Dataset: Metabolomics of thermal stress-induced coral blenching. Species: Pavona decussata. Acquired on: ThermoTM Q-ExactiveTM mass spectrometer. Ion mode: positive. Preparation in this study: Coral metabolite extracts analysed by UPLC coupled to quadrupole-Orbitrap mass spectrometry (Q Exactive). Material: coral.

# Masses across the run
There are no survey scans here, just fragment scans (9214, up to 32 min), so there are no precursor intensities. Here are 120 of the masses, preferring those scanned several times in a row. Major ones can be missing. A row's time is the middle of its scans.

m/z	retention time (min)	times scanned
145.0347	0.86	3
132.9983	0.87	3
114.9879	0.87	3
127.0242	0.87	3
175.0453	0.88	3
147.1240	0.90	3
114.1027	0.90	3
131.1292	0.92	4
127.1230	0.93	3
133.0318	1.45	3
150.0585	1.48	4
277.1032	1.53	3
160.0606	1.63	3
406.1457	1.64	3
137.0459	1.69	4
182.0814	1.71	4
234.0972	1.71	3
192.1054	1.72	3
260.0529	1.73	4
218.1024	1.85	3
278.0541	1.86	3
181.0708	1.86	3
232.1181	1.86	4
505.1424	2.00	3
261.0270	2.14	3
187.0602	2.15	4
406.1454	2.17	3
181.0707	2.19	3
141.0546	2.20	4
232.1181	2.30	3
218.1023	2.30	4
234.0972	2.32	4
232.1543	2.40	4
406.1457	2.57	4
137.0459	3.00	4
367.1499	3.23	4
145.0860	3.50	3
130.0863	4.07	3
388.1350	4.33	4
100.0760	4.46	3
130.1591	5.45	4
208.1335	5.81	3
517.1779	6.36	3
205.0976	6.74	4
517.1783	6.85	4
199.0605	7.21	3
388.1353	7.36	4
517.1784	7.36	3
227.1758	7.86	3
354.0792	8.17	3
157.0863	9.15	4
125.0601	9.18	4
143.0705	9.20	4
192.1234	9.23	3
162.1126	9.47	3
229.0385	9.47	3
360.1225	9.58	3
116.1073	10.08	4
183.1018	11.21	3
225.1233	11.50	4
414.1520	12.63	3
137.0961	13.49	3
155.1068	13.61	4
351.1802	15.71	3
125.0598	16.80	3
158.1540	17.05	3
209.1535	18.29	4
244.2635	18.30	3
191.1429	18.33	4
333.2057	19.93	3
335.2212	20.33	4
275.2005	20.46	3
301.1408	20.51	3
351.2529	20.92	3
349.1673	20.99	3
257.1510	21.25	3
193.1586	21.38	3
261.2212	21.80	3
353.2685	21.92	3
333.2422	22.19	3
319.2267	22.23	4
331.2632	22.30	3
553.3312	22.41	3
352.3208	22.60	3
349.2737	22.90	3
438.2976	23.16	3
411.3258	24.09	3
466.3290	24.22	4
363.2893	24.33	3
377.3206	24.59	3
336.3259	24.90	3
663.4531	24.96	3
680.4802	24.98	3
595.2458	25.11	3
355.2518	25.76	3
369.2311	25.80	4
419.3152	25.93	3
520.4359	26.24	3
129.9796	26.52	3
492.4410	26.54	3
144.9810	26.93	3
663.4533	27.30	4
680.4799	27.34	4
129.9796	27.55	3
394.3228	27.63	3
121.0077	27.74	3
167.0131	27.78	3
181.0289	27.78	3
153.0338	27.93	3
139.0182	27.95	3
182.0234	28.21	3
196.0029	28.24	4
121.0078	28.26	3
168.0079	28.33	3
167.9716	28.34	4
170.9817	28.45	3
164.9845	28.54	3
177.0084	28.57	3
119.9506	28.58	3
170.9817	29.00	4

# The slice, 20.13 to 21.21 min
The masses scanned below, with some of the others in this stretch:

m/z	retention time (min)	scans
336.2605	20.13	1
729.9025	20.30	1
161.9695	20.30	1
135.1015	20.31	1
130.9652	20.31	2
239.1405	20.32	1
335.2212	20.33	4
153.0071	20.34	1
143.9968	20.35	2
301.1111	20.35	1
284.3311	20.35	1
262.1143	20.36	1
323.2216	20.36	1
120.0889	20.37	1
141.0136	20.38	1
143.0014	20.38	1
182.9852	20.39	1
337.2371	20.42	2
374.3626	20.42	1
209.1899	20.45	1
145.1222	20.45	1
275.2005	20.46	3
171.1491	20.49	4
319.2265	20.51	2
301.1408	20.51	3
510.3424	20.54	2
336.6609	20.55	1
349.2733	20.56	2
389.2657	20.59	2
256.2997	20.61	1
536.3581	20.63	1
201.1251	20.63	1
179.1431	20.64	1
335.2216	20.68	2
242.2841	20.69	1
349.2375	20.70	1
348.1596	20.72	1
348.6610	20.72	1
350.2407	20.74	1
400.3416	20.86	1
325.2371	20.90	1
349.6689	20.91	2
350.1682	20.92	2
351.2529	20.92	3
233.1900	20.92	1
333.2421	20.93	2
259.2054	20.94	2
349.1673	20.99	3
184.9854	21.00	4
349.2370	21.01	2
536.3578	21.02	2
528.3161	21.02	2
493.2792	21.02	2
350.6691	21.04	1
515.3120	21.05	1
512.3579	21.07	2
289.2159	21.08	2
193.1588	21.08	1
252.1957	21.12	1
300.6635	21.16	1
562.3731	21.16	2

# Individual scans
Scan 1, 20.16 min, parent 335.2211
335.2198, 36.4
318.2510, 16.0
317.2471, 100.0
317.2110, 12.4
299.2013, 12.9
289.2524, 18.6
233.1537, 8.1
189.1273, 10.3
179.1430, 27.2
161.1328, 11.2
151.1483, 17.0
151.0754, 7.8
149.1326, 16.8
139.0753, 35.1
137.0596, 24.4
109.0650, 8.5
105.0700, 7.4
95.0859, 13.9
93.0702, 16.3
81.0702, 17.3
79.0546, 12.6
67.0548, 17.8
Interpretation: Ion formula C20H31O4+; adduct and structure open.
Fragment ions:
335.2198 = C20H31O4+ precursor
317.2110 = C20H29O3+ (H2O lost)
299.2013 = C20H27O2+ (2 H2O lost)
233.1537 = C15H21O2+ (C5H10O2 lost)
189.1273 = C13H17O+ (C7H14O3 lost)
179.1430 = C12H19O+ (C8H12O3 lost)
161.1328 = C12H17+ (C8H14O4 lost)
151.1483 = C11H19+ (C9H12O4 lost)
151.0754 = C9H11O2+ (C11H20O2 lost)
149.1326 = C11H17+ (C9H14O4 lost)
139.0753 = C8H11O2+ (C12H20O2 lost)
137.0596 = C8H9O2+ (C12H22O2 lost)
109.0650 = C7H9O+
105.0700 = C8H9+
95.0859 = C7H11+
93.0702 = C7H9+
81.0702 = C6H9+
79.0546 = C6H7+
67.0548 = C5H7+

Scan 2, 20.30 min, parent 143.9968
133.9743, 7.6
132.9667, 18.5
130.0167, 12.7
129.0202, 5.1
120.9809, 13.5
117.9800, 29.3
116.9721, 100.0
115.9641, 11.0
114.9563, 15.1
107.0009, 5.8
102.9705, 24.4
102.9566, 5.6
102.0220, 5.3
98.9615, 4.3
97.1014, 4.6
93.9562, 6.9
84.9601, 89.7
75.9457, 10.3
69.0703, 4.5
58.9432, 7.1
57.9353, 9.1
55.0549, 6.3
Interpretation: Likely inorganic or metal-containing ion.

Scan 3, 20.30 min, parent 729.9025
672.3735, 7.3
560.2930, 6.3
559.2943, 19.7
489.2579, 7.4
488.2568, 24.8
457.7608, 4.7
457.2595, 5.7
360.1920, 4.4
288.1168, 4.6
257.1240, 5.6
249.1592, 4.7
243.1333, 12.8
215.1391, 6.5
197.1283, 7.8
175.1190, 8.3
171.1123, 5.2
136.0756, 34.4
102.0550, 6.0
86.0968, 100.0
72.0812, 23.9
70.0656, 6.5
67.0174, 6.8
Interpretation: Fragments with one fitting formula: 102.0550 C4H8NO2+, 86.0968 C5H12N+, 72.0812 C4H10N+, 70.0656 C4H8N+. Commonly read as 86.0968 (leucine or isoleucine immonium), though other structures fit.

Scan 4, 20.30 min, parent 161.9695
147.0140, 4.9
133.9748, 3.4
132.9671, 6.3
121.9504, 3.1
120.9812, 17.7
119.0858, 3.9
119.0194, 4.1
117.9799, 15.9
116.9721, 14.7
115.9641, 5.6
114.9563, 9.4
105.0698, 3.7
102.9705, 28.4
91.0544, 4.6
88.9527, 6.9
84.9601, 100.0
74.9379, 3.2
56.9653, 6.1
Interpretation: Likely inorganic or metal-containing ion.

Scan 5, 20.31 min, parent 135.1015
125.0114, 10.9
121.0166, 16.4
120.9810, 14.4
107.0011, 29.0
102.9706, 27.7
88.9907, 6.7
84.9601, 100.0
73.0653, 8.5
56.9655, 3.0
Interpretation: Ion formula C6H15O3+; adduct and structure open. Some main peaks are unassigned, so the spectrum may be mixed.

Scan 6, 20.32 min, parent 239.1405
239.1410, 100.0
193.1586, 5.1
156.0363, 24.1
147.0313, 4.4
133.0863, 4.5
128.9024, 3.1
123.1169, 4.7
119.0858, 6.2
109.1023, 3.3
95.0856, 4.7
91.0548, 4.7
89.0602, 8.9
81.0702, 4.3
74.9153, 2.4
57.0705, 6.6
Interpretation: Fragments with one fitting formula: 133.0863 C6H13O3+, 123.1169 C9H15+, 119.0858 C9H11+, 95.0856 C7H11+, 91.0548 C7H7+, 89.0602 C4H9O2+, 81.0702 C6H9+, 57.0705 C4H9+. Commonly read as 133.0863 (polyethylene glycol unit), 91.0548 (benzyl or tropylium), 89.0602 (polyethylene glycol unit), though other structures fit.

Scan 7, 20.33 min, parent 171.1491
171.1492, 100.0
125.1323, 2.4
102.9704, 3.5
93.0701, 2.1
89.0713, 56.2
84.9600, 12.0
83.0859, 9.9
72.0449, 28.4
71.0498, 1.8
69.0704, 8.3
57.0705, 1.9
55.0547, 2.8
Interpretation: Tentatively 3-Cyclohexyl-1,1-dimethylurea, CN(C)C(=O)NC1CCCCC1 (C9H18N2O, [M+H]+).
Candidates for C9H18N2O [M+H]+, with the chance of each:
3-Cyclohexyl-1,1-dimethylurea, CN(C)C(=O)NC1CCCCC1 (0.62)
something else (0.38)
Fragment ions:
171.1492 = C9H19N2O+ precursor
89.0713 = C3H9N2O+ (C6H10 lost)
83.0859 = C6H11+ (C3H8N2O lost)
72.0449 = C3H6NO+ (C6H13N lost)
69.0704 = C5H9+ (C4H10N2O lost)
55.0547 = C4H7+ (C5H12N2O lost)

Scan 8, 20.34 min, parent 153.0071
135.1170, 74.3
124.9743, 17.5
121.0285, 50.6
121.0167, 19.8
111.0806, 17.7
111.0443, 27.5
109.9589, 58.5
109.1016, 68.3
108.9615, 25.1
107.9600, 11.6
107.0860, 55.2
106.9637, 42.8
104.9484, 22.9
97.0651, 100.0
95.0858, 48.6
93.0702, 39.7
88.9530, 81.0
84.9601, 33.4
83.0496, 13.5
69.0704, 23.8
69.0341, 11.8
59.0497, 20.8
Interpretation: No confident match or formula.

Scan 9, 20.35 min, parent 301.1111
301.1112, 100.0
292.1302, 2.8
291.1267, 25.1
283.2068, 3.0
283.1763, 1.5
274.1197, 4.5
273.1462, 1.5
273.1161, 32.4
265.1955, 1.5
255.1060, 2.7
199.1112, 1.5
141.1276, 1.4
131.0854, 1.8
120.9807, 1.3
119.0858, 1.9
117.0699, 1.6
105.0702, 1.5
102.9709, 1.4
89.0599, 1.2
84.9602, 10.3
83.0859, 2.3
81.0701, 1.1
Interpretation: Neutral losses: CO to 273.1161. Fragments with one fitting formula: 131.0854 C10H11+, 119.0858 C9H11+, 83.0859 C6H11+.

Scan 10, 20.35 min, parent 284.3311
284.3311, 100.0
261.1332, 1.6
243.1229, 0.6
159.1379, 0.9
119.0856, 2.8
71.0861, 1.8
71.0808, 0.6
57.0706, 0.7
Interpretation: Tentative composition C19H42N+.

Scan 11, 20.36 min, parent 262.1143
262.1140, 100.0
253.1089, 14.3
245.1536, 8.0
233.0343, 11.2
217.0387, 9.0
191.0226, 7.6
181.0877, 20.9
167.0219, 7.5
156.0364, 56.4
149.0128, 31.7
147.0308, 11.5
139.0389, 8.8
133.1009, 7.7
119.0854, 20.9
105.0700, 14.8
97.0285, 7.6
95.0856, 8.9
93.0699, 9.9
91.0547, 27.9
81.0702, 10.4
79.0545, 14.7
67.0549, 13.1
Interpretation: Fragments with one fitting formula: 105.0700 C8H9+, 93.0699 C7H9+.

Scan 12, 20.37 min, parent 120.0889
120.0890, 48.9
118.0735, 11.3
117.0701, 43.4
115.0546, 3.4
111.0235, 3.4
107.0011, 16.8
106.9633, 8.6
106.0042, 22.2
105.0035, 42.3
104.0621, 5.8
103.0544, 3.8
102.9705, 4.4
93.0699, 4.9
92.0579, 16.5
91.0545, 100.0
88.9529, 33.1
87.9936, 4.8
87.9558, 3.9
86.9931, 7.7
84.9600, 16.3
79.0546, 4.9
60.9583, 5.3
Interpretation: Not annotated.

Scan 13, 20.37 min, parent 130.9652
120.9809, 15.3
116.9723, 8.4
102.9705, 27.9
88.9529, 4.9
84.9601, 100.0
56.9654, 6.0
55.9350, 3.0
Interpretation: Likely inorganic or metal-containing ion.

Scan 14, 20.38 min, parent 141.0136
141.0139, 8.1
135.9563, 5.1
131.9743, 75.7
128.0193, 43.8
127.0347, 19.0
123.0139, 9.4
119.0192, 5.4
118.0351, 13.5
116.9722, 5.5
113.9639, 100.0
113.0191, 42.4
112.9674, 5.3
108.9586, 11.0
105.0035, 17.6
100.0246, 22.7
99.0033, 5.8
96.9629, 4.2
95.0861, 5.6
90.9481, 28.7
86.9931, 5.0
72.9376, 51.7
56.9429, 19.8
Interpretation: Likely inorganic or metal-containing ion.

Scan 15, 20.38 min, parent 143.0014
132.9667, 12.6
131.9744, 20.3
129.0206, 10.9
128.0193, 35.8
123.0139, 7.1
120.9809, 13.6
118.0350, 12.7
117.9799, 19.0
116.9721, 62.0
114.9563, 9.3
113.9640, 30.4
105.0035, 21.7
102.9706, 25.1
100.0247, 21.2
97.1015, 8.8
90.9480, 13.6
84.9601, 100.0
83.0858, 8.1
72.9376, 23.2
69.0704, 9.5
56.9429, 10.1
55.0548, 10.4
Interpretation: Likely inorganic or metal-containing ion.

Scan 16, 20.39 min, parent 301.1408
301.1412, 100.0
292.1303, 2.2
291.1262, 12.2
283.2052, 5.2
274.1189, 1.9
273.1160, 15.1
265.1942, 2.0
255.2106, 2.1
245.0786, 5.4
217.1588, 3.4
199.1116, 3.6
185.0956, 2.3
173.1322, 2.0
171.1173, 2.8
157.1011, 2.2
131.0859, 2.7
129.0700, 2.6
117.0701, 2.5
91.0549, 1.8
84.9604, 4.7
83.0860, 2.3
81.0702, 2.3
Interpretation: Tentative composition C16H22NaO4+. A better scan would help confirm this.
Fragment ions:
301.1412 = C16H22NaO4+ precursor
245.0786 = C12H14NaO4+ (C4H8 lost)
217.1588 = C15H21O+ (CHNaO3 lost)
199.1116 = C14H15O+
185.0956 = C13H13O+
173.1322 = C13H17+ (C3H5NaO4 lost)
171.1173 = C13H15+ (C3H7NaO4 lost)
157.1011 = C12H13+ (C4H9NaO4 lost)
131.0859 = C10H11+ (C6H11NaO4 lost)
129.0700 = C10H9+ (C6H13NaO4 lost)
117.0701 = C9H9+ (C7H13NaO4 lost)
91.0549 = C7H7+
83.0860 = C6H11+
81.0702 = C6H9+

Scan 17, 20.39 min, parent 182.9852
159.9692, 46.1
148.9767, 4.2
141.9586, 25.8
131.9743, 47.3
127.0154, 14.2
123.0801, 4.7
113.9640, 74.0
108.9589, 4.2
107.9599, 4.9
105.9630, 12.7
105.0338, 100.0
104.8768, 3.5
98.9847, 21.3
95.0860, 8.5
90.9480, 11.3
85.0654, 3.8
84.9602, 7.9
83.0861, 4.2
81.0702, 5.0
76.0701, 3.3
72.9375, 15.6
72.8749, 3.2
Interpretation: Likely inorganic or metal-containing ion.

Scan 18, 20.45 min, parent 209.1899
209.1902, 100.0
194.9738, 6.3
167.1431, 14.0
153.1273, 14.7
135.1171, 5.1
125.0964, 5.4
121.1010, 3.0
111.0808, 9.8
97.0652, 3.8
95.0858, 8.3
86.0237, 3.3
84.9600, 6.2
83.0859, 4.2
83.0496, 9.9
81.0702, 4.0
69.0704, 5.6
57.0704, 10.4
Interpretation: Ion formula C14H25O+; adduct and structure open. A better scan would help confirm this.
Fragment ions:
209.1902 = C14H25O+ precursor
167.1431 = C11H19O+ (C3H6 lost)
153.1273 = C10H17O+ (C4H8 lost)
135.1171 = C10H15+ (C4H10O lost)
125.0964 = C8H13O+ (C6H12 lost)
121.1010 = C9H13+ (C5H12O lost)
111.0808 = C7H11O+ (C7H14 lost)
97.0652 = C6H9O+ (C8H16 lost)
95.0858 = C7H11+ (C7H14O lost)
83.0859 = C6H11+ (C8H14O lost)
83.0496 = C5H7O+ (C9H18 lost)
81.0702 = C6H9+ (C8H16O lost)
69.0704 = C5H9+ (C9H16O lost)
57.0704 = C4H9+ (C10H16O lost)

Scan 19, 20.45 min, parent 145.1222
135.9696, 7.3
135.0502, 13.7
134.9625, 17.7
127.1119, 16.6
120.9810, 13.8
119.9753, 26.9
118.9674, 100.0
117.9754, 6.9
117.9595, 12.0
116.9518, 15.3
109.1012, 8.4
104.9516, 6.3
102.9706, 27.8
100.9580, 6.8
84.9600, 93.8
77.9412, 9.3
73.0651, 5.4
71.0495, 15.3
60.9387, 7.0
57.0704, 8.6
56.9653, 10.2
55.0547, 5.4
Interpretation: C8H17O2+; most likely C8H16O2 as [M+H]+. No structure assigned. Some main peaks are unassigned, so the spectrum may be mixed.

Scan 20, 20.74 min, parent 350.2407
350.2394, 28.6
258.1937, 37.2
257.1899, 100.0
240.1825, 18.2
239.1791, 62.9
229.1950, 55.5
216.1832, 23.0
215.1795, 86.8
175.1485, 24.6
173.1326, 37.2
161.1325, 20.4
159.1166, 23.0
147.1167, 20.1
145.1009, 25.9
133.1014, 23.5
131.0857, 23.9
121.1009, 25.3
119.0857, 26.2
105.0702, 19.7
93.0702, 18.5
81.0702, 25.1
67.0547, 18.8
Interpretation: Ion formula C21H33O4+; adduct and structure open. What was isolated is the M+1 isotope of that ion.

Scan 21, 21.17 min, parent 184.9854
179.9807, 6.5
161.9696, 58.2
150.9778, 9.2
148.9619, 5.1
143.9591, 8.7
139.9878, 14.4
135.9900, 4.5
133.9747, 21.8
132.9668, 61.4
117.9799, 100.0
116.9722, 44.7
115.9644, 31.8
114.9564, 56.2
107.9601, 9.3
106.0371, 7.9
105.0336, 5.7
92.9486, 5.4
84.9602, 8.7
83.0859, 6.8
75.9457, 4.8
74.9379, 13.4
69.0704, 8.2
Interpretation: Likely inorganic or metal-containing ion.

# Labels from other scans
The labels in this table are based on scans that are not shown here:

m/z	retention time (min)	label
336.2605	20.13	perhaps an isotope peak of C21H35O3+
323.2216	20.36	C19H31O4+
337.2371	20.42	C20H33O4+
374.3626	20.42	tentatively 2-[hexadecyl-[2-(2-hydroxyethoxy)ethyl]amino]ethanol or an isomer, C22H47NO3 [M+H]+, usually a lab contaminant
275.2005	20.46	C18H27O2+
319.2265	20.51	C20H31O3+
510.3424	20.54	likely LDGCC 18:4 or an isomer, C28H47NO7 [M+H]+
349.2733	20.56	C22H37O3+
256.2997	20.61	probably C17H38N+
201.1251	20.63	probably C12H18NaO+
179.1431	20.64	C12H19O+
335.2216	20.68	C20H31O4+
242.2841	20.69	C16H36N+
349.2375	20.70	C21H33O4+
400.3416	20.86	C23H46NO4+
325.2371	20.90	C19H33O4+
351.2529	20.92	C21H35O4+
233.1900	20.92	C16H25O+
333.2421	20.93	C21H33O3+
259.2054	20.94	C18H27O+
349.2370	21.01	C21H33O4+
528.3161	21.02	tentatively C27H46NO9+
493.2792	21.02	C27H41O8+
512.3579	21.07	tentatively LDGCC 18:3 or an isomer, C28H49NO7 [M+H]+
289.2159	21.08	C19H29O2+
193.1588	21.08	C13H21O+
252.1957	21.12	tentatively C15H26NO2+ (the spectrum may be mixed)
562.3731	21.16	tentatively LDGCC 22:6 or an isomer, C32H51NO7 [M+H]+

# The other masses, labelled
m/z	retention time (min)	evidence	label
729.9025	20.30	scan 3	no label
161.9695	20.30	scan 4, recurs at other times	probably an inorganic or metal-containing ion (perhaps background, or a peak's tail)
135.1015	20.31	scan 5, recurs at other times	probably C6H15O3+ (the spectrum may be mixed) (perhaps background, or a peak's tail)
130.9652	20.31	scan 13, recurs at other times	probably an inorganic or metal-containing ion (perhaps background, or a peak's tail)
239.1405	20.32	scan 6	no label
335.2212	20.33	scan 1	C20H31O4+
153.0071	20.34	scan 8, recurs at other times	no label (perhaps background, or a peak's tail)
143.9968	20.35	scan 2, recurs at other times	probably an inorganic or metal-containing ion (perhaps background, or a peak's tail)
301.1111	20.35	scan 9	no label
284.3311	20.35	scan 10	tentatively C19H42N+
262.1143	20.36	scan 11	no label
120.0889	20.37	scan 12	no label
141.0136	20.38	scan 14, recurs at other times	probably an inorganic or metal-containing ion (perhaps background, or a peak's tail)
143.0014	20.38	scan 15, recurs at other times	probably an inorganic or metal-containing ion (perhaps background, or a peak's tail)
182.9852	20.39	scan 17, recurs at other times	probably an inorganic or metal-containing ion (perhaps background, or a peak's tail)
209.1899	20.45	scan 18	probably C14H25O+
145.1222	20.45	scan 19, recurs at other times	probably C8H16O2 [M+H]+ (the spectrum may be mixed) (perhaps background, or a peak's tail)
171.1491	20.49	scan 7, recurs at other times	tentatively 3-Cyclohexyl-1,1-dimethylurea, C9H18N2O [M+H]+ (perhaps background, or a peak's tail)
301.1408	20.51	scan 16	tentatively C16H22NaO4+
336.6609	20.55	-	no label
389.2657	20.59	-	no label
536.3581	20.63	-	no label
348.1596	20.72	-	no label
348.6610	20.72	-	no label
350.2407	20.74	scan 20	perhaps an isotope peak of C21H33O4+
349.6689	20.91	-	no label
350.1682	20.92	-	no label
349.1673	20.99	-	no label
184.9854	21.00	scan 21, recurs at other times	probably an inorganic or metal-containing ion (perhaps background, or a peak's tail)
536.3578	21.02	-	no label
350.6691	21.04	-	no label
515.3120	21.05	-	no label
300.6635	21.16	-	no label